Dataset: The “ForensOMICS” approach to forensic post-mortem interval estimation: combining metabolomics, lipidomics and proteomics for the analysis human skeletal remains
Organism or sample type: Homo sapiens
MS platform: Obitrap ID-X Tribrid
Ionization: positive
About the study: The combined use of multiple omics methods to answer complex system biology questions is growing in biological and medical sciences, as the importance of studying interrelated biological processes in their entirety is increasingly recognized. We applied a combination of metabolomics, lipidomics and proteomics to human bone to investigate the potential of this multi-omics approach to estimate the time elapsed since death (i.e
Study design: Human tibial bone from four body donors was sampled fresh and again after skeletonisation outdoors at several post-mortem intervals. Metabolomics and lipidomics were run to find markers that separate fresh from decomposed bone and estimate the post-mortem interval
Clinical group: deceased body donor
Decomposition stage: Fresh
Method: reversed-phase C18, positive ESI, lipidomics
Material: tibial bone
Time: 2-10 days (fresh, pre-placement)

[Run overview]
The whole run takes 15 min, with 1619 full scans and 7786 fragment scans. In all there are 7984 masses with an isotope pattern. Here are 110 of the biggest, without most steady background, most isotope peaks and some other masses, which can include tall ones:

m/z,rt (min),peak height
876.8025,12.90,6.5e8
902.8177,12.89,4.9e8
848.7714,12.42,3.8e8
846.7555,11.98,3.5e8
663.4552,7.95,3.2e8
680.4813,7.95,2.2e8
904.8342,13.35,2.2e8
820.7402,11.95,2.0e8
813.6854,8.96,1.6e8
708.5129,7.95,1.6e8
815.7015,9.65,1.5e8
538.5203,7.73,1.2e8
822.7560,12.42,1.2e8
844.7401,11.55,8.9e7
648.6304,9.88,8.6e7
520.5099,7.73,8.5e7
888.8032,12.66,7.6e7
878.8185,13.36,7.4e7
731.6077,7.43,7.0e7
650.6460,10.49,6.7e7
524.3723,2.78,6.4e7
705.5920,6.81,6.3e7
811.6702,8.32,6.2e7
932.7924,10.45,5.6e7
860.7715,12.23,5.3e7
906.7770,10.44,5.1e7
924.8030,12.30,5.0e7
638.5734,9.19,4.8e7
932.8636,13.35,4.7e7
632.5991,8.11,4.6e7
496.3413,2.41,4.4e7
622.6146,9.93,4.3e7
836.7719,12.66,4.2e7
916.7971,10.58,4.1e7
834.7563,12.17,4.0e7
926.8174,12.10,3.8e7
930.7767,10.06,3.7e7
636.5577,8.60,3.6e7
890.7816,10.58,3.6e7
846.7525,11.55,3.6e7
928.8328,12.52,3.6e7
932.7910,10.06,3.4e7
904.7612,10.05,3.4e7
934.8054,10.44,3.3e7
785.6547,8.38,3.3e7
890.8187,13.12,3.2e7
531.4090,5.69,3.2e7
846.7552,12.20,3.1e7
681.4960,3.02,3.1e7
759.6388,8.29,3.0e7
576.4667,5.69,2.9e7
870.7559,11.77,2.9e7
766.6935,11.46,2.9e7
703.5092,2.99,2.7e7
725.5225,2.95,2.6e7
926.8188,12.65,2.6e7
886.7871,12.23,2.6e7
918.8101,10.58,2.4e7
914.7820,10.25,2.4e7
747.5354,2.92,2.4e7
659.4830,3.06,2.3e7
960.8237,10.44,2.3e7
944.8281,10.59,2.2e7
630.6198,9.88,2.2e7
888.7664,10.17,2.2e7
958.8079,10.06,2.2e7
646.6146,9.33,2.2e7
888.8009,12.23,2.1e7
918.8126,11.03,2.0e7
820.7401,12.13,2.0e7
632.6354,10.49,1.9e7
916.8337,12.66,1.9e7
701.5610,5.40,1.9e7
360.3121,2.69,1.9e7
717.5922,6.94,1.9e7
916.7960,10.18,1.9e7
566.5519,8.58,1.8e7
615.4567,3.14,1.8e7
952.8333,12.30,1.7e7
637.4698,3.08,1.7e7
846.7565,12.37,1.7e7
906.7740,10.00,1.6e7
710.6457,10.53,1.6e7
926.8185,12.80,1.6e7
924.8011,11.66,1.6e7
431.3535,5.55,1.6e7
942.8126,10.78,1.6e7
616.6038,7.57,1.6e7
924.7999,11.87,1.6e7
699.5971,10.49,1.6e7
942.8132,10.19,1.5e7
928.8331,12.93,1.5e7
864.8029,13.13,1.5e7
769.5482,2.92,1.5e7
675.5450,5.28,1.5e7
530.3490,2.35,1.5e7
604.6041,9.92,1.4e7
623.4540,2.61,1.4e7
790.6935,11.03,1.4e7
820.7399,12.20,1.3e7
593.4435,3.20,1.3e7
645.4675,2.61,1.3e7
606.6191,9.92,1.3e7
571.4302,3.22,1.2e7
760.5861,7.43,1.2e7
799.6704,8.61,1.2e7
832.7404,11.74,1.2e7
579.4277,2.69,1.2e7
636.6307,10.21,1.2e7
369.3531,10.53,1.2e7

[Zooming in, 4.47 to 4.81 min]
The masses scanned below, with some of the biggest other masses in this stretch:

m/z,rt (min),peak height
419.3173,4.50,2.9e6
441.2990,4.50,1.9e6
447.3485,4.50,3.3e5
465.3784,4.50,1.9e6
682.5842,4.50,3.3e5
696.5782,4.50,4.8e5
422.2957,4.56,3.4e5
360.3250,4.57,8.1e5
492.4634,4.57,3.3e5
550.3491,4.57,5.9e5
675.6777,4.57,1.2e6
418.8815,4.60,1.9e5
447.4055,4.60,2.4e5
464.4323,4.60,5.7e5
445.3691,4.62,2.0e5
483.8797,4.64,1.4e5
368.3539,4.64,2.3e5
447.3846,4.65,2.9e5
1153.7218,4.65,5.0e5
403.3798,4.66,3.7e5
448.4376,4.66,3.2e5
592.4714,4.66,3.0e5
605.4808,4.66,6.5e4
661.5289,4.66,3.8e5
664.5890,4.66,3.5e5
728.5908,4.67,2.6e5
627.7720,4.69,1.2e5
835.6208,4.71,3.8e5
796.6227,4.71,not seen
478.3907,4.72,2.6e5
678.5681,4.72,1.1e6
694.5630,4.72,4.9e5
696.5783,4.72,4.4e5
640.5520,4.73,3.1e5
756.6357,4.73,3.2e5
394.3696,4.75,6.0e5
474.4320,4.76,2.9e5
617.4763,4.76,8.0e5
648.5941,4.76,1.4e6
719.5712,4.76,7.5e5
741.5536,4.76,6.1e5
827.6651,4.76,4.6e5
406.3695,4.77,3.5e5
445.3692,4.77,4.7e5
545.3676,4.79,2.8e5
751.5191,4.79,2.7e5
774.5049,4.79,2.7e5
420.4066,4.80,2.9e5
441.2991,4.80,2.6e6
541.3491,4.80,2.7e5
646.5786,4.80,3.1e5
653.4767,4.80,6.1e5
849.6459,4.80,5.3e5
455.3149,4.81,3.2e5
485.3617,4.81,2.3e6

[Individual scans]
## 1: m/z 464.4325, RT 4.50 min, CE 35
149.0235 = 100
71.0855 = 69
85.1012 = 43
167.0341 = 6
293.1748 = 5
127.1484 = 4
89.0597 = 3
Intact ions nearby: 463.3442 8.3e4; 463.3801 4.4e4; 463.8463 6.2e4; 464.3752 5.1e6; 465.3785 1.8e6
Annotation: Ion formula C26H58NO5+; adduct and structure open. (p = 0.97) Likely class: Organooxygen compounds. A better scan would help confirm this. The spectrum may be mixed.
Peak formulas, by exact mass:
- 127.1484 C9H19+
- 85.1012 C6H13+
- 71.0855 C5H11+

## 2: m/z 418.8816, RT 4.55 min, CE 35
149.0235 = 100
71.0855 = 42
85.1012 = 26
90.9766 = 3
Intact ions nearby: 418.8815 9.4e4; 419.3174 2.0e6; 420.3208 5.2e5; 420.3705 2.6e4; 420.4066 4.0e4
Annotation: Small ions: 85.1012 C6H13+, 71.0855 C5H11+. No confident formula. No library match. The spectrum may be mixed.

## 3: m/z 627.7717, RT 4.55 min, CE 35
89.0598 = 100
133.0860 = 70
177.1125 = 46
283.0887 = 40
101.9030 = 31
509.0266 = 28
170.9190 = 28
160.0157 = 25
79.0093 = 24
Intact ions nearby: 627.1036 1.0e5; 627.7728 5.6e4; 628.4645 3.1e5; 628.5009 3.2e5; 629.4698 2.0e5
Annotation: Small ions: 89.0598 C4H9O2+. Possible markers: 89.0598 (polyethylene glycol unit). No confident formula. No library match. The spectrum may be mixed.

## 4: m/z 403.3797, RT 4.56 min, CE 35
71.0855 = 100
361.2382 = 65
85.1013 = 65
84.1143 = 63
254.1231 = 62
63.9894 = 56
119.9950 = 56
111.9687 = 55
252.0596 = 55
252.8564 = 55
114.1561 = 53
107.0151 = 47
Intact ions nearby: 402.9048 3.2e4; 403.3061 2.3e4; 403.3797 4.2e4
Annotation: Ion formula C24H51O4+; adduct and structure open. A better scan would help confirm this. Some main peaks are unassigned, so the spectrum may be mixed. The spectrum may be mixed.

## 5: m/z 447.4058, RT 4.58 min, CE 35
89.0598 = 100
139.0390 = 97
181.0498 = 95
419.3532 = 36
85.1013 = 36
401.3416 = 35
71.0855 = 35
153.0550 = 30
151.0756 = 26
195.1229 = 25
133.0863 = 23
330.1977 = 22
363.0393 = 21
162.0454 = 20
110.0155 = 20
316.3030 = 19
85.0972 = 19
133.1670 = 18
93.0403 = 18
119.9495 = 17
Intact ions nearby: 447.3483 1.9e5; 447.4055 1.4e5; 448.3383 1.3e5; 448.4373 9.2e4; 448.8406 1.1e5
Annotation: Ion formula probably C26H55O5+. The call may need more than this one scan. The spectrum may be mixed.

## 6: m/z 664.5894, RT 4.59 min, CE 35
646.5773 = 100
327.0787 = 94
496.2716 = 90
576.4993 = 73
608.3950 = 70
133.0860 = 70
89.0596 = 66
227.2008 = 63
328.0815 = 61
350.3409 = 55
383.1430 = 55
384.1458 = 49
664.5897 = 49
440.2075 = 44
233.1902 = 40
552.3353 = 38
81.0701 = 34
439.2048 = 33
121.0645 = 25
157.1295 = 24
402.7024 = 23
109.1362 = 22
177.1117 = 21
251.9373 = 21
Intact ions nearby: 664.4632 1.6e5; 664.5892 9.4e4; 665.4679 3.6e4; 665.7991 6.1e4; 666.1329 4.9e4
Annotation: Ion formula probably C41H78NO5+. The spectrum may be mixed.

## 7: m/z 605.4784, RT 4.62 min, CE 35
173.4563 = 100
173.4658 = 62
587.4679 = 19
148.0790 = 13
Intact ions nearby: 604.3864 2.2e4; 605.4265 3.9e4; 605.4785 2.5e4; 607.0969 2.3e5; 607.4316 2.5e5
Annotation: Ion formula probably C37H65O6+. A better scan would help confirm this. The spectrum may be mixed.

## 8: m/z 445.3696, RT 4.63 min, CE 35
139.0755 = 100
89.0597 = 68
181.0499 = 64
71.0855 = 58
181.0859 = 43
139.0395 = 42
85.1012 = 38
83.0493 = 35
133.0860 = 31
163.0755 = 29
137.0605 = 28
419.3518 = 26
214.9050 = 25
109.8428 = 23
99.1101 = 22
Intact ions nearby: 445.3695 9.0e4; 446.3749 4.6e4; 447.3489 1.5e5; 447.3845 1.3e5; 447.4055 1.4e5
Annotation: Ion formula C29H49O3+; adduct and structure open. A better scan would help confirm this. (p = 0.93).
Possible structures for C29H48O3 [M+H]+ (probability):
- CC(=CC(=O)c1c(C)c(O)c(C)c(C)c1O)CCCC(C)CCCC(C)CCCC(C)C 5%
- CC(=CCC1=C(C)C(=O)C2(C)OC2(C)C1=O)CCCC(C)CCCC(C)CCCC(C)C 3%
- Cc1c(C)c2c(c(C=O)c1O)CCC(C)(CCCC(C)CCCC(C)CCCC(C)C)O2 3%
- something else 89%
Peak formulas, by exact mass:
- 419.3518 C27H47O3+ loss of C2H2
- 181.0859 C10H13O3+
- 163.0755 C10H11O2+
- 139.0755 C8H11O2+
- 139.0395 C7H7O3+
- 137.0605 C8H9O2+
- 85.1012 C6H13+
- 83.0493 C5H7O+
- 71.0855 C5H11+

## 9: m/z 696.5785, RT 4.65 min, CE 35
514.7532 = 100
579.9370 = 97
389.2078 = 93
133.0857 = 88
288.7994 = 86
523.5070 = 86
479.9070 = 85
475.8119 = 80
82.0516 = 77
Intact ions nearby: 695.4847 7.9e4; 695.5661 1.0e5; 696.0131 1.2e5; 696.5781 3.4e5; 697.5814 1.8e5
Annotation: Reads as inorganic or metal-containing ion. (p = 0.65)

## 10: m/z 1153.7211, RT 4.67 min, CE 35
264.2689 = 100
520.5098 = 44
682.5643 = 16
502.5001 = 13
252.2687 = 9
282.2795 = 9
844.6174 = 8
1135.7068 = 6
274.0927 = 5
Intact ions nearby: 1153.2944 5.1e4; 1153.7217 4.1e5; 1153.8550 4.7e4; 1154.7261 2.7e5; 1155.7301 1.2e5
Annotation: [M+H]+ of C57H104N2O21; a weak lead is GM3 d18:1/16:0, CCCCCCCCCCCCCC=CC(O)C(COC1OC(CO)C(OC2OC(CO)C(O)C(OC3(C(=O)O)CC(O)C(NC(C)=O)C(C(O)C(O)CO)O3)C2O)C(O)C1O)NC(=O)CCCCCCCCCCCCCCC or something close to it. (p = 0.58). Likely class: Sphingolipids.
Peak formulas, by exact mass:
- 1135.7068 C57H103N2O20+ loss of H2O
- 844.6174 C46H86NO12+
- 502.5001 C34H64NO+
- 282.2795 C18H36NO+
- 274.0927 C11H16NO7+
- 264.2689 C18H34N+
- 252.2687 C17H34N+

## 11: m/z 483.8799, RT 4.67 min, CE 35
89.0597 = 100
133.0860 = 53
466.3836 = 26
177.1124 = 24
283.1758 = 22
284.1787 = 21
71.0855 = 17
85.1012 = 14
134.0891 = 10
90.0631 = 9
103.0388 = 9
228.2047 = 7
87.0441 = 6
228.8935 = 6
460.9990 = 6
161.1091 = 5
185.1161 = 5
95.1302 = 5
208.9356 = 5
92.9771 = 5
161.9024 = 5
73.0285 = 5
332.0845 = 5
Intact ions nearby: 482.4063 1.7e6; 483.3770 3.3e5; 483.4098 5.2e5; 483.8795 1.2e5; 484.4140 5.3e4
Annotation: Small ions: 103.0388 C4H7O3+, 89.0597 C4H9O2+, 87.0441 C4H7O2+, 85.1012 C6H13+, 73.0285 C3H5O2+, 71.0855 C5H11+. Possible markers: 89.0597 (polyethylene glycol unit). No confident formula. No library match. The spectrum may be mixed.

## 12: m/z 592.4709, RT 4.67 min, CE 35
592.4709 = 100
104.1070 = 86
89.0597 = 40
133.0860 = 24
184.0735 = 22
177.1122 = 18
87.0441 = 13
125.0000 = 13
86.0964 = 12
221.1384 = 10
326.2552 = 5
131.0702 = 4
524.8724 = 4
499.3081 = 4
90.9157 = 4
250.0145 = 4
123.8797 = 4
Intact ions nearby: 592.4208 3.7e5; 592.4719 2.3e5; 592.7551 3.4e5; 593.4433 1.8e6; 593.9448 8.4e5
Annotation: Probably LPC O-24:1, C32H66NO6P, as [M+H]+. (p = 0.85) The spectrum may be mixed.
Peak formulas, by exact mass:
- 592.4709 C32H67NO6P+ (precursor)
- 184.0735 C5H15NO4P+
- 131.0702 C6H11O3+
- 125.0000 C2H6O4P+
- 104.1070 C5H14NO+
- 87.0441 C4H7O2+
- 86.0964 C5H12N+

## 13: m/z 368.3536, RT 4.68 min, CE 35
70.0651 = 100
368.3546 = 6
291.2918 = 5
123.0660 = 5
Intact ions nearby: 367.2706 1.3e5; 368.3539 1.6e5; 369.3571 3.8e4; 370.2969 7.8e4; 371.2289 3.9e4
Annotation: Ion formula probably C23H46NO2+. (p = 0.90).
Peak formulas, by exact mass:
- 368.3546 C23H46NO2+ (precursor)
- 70.0651 C4H8N+

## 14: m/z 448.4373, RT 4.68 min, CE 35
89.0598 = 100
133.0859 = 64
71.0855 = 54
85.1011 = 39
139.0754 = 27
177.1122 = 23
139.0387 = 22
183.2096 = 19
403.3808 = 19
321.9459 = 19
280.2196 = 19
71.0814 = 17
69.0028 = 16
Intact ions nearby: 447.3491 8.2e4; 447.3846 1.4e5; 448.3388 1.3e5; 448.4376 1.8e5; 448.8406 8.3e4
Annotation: [M+NH4]+ of C26H54O4; a weak lead is 2-[2-(2-icosoxyethoxy)ethoxy]ethanol, CCCCCCCCCCCCCCCCCCCCOCCOCCOCCO or something close to it. (p = 0.61) The spectrum may be mixed.
Peak formulas, by exact mass:
- 85.1011 C6H13+
- 71.0855 C5H11+

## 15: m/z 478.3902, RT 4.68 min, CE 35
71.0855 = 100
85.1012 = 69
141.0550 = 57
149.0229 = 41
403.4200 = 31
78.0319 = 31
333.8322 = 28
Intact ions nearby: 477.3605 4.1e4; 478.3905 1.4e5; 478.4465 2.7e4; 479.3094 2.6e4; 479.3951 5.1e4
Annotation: Ion formula probably C29H52NO4+. (p = 0.72).
Possible structures for C29H48O4 [M+NH4]+ (probability):
- 1-O-decyl 2-O-undecyl benzene-1,2-dicarboxylate, CCCCCCCCCCCOC(=O)c1ccccc1C(=O)OCCCCCCCCCC 22%
- CC(C)CCCCCCCCCCOC(=O)c1ccccc1C(=O)OCCCCCC(C)C 5%
- 1-O-decyl 2-O-(9-methyldecyl) benzene-1,2-dicarboxylate, CCCCCCCCCCOC(=O)c1ccccc1C(=O)OCCCCCCCCC(C)C 5%
- 2-(3,18-dimethylnonadecan-4-yloxycarbonyl)benzoic acid, CCC(C)C(CCCCCCCCCCCCCC(C)C)OC(=O)c1ccccc1C(=O)O 5%
- 2-henicosan-5-yloxycarbonylbenzoic acid, CCCCCCCCCCCCCCCCC(CCCC)OC(=O)c1ccccc1C(=O)O 5%
- something else 58%
Peak formulas, by exact mass:
- 149.0229 C8H5O3+
- 141.0550 C7H9O3+
- 85.1012 C6H13+
- 71.0855 C5H11+

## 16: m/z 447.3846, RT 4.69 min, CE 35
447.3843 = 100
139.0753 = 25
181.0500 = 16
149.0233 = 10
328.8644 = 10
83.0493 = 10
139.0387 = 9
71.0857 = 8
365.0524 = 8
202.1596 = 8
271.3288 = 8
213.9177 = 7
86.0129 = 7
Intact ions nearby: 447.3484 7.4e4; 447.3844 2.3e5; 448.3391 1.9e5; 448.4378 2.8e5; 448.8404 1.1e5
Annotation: Ion formula C29H51O3+; adduct and structure open. A better scan would help confirm this.

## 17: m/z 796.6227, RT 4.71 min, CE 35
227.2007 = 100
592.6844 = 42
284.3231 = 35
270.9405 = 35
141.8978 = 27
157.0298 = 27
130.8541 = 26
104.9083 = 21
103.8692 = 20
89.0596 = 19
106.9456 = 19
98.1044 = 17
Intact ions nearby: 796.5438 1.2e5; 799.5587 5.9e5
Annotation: Probably PC 38:2, C46H88NO8P, as [M+H-H2O]+.

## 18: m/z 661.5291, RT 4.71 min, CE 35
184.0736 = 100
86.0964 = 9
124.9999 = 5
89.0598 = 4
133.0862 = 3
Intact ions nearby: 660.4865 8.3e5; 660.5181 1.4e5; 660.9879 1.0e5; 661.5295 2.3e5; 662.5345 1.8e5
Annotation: [M+H]+ of SM 31:1;O2, C36H73N2O6P (rule-based lipid annotation).
Peak formulas, by exact mass:
- 184.0736 C5H15NO4P+
- 124.9999 C2H6O4P+
- 86.0964 C5H12N+

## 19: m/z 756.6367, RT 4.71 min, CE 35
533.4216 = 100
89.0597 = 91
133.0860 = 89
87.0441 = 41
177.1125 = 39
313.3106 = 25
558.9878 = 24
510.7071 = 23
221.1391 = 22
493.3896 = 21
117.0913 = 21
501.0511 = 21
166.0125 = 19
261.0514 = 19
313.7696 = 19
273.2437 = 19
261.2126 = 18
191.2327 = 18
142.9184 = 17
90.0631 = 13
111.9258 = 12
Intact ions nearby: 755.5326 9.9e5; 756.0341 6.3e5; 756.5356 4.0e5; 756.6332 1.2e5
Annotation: Ion formula probably C44H86NO8+. The spectrum may be mixed.

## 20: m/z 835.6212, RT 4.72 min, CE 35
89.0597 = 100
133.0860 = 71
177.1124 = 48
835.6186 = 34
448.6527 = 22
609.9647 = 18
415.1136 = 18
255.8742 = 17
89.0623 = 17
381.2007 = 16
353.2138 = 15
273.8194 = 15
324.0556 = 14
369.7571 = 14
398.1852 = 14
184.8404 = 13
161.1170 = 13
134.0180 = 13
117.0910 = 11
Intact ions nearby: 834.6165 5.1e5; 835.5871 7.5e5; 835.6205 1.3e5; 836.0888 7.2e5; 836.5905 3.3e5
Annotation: Small ions: 161.1170 C8H17O3+, 117.0910 C6H13O2+, 89.0597 C4H9O2+. Possible markers: 89.0597 (polyethylene glycol unit). No confident formula. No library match. The spectrum may be mixed.

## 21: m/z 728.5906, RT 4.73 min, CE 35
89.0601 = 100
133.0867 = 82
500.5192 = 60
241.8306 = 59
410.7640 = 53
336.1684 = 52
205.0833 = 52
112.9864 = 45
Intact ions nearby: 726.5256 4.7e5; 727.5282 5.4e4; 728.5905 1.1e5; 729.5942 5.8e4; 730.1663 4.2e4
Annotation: Ion formula probably C38H82NO11+. (p = 0.59).
Peak formulas, by exact mass:
- 500.5192 C35H66N+
- 112.9864 C4HO4+

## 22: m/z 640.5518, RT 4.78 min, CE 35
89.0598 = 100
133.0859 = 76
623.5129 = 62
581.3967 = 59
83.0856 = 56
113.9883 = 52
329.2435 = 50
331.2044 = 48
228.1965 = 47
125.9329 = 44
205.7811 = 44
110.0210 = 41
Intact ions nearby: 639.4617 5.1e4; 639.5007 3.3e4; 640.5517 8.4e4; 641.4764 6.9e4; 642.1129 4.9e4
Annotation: Ion formula probably C38H74NO6+.

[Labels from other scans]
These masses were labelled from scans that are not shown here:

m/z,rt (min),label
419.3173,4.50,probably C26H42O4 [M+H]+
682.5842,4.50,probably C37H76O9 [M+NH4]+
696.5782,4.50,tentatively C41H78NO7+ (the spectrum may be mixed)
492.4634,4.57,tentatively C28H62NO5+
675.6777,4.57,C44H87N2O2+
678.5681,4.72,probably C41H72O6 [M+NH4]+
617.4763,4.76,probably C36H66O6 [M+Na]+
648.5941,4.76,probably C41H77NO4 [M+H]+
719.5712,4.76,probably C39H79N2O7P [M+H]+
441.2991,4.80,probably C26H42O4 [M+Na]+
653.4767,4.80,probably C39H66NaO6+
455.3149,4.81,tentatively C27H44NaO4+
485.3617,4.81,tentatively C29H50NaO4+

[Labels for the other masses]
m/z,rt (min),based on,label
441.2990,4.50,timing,probably [M+Na]+ of the molecule that gives 419.3173 (C26H42O4)
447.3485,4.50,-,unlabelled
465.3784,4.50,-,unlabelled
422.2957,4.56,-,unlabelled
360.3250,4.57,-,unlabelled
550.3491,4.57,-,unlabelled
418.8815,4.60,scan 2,unlabelled
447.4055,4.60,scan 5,tentatively C26H55O5+ (the spectrum may be mixed)
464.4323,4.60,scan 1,probably C26H58NO5+ (the spectrum may be mixed)
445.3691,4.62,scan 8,probably C29H49O3+
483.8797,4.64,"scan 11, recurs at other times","unlabelled (perhaps background, or a peak's tail)"
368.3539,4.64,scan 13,tentatively C23H46NO2+
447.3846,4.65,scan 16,probably C29H51O3+
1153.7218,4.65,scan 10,"tentatively GM3 d18:1/16:0 or an isomer, C57H104N2O21 [M+H]+"
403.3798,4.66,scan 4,probably C24H51O4+ (the spectrum may be mixed)
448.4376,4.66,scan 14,"tentatively 2-[2-(2-icosoxyethoxy)ethoxy]ethanol or an isomer, C26H54O4 [M+NH4]+ (the spectrum may be mixed), usually a lab contaminant"
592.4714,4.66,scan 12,"likely LPC O-24:1, C32H66NO6P [M+H]+ (the spectrum may be mixed)"
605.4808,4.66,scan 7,tentatively C37H65O6+ (the spectrum may be mixed)
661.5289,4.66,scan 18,"SM 31:1;O2, C36H73N2O6P [M+H]+"
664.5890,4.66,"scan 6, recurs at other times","tentatively C41H78NO5+ (the spectrum may be mixed) (perhaps background, or a peak's tail)"
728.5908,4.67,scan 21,tentatively C38H82NO11+
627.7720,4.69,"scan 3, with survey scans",probably an isotope peak of 627.4375
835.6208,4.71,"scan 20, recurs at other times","unlabelled (perhaps background, or a peak's tail)"
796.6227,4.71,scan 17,"likely PC 38:2, C46H88NO8P [M+H-H2O]+ (not in the survey scan, so doubtful)"
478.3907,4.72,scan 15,tentatively C29H52NO4+
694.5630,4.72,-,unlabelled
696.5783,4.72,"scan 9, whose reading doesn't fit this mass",unlabelled
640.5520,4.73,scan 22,tentatively C38H74NO6+
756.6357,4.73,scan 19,tentatively C44H86NO8+ (the spectrum may be mixed)
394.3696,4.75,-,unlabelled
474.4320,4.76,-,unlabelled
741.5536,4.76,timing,probably [M+Na]+ of the molecule that gives 719.5712 (C39H79N2O7P)
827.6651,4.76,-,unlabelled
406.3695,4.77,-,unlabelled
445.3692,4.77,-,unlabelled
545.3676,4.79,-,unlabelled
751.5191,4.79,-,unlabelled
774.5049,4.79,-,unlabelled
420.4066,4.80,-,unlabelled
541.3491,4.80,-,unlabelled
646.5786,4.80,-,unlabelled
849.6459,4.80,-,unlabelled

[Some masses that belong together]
- At 4.50 min, 2 masses probably come from one molecule, C26H42O4: 419.3173 [M+H]+ and 441.2990 [M+Na]+.
- At 4.76 min, 2 masses probably come from one molecule, C39H79N2O7P: 719.5712 [M+H]+ and 741.5536 [M+Na]+.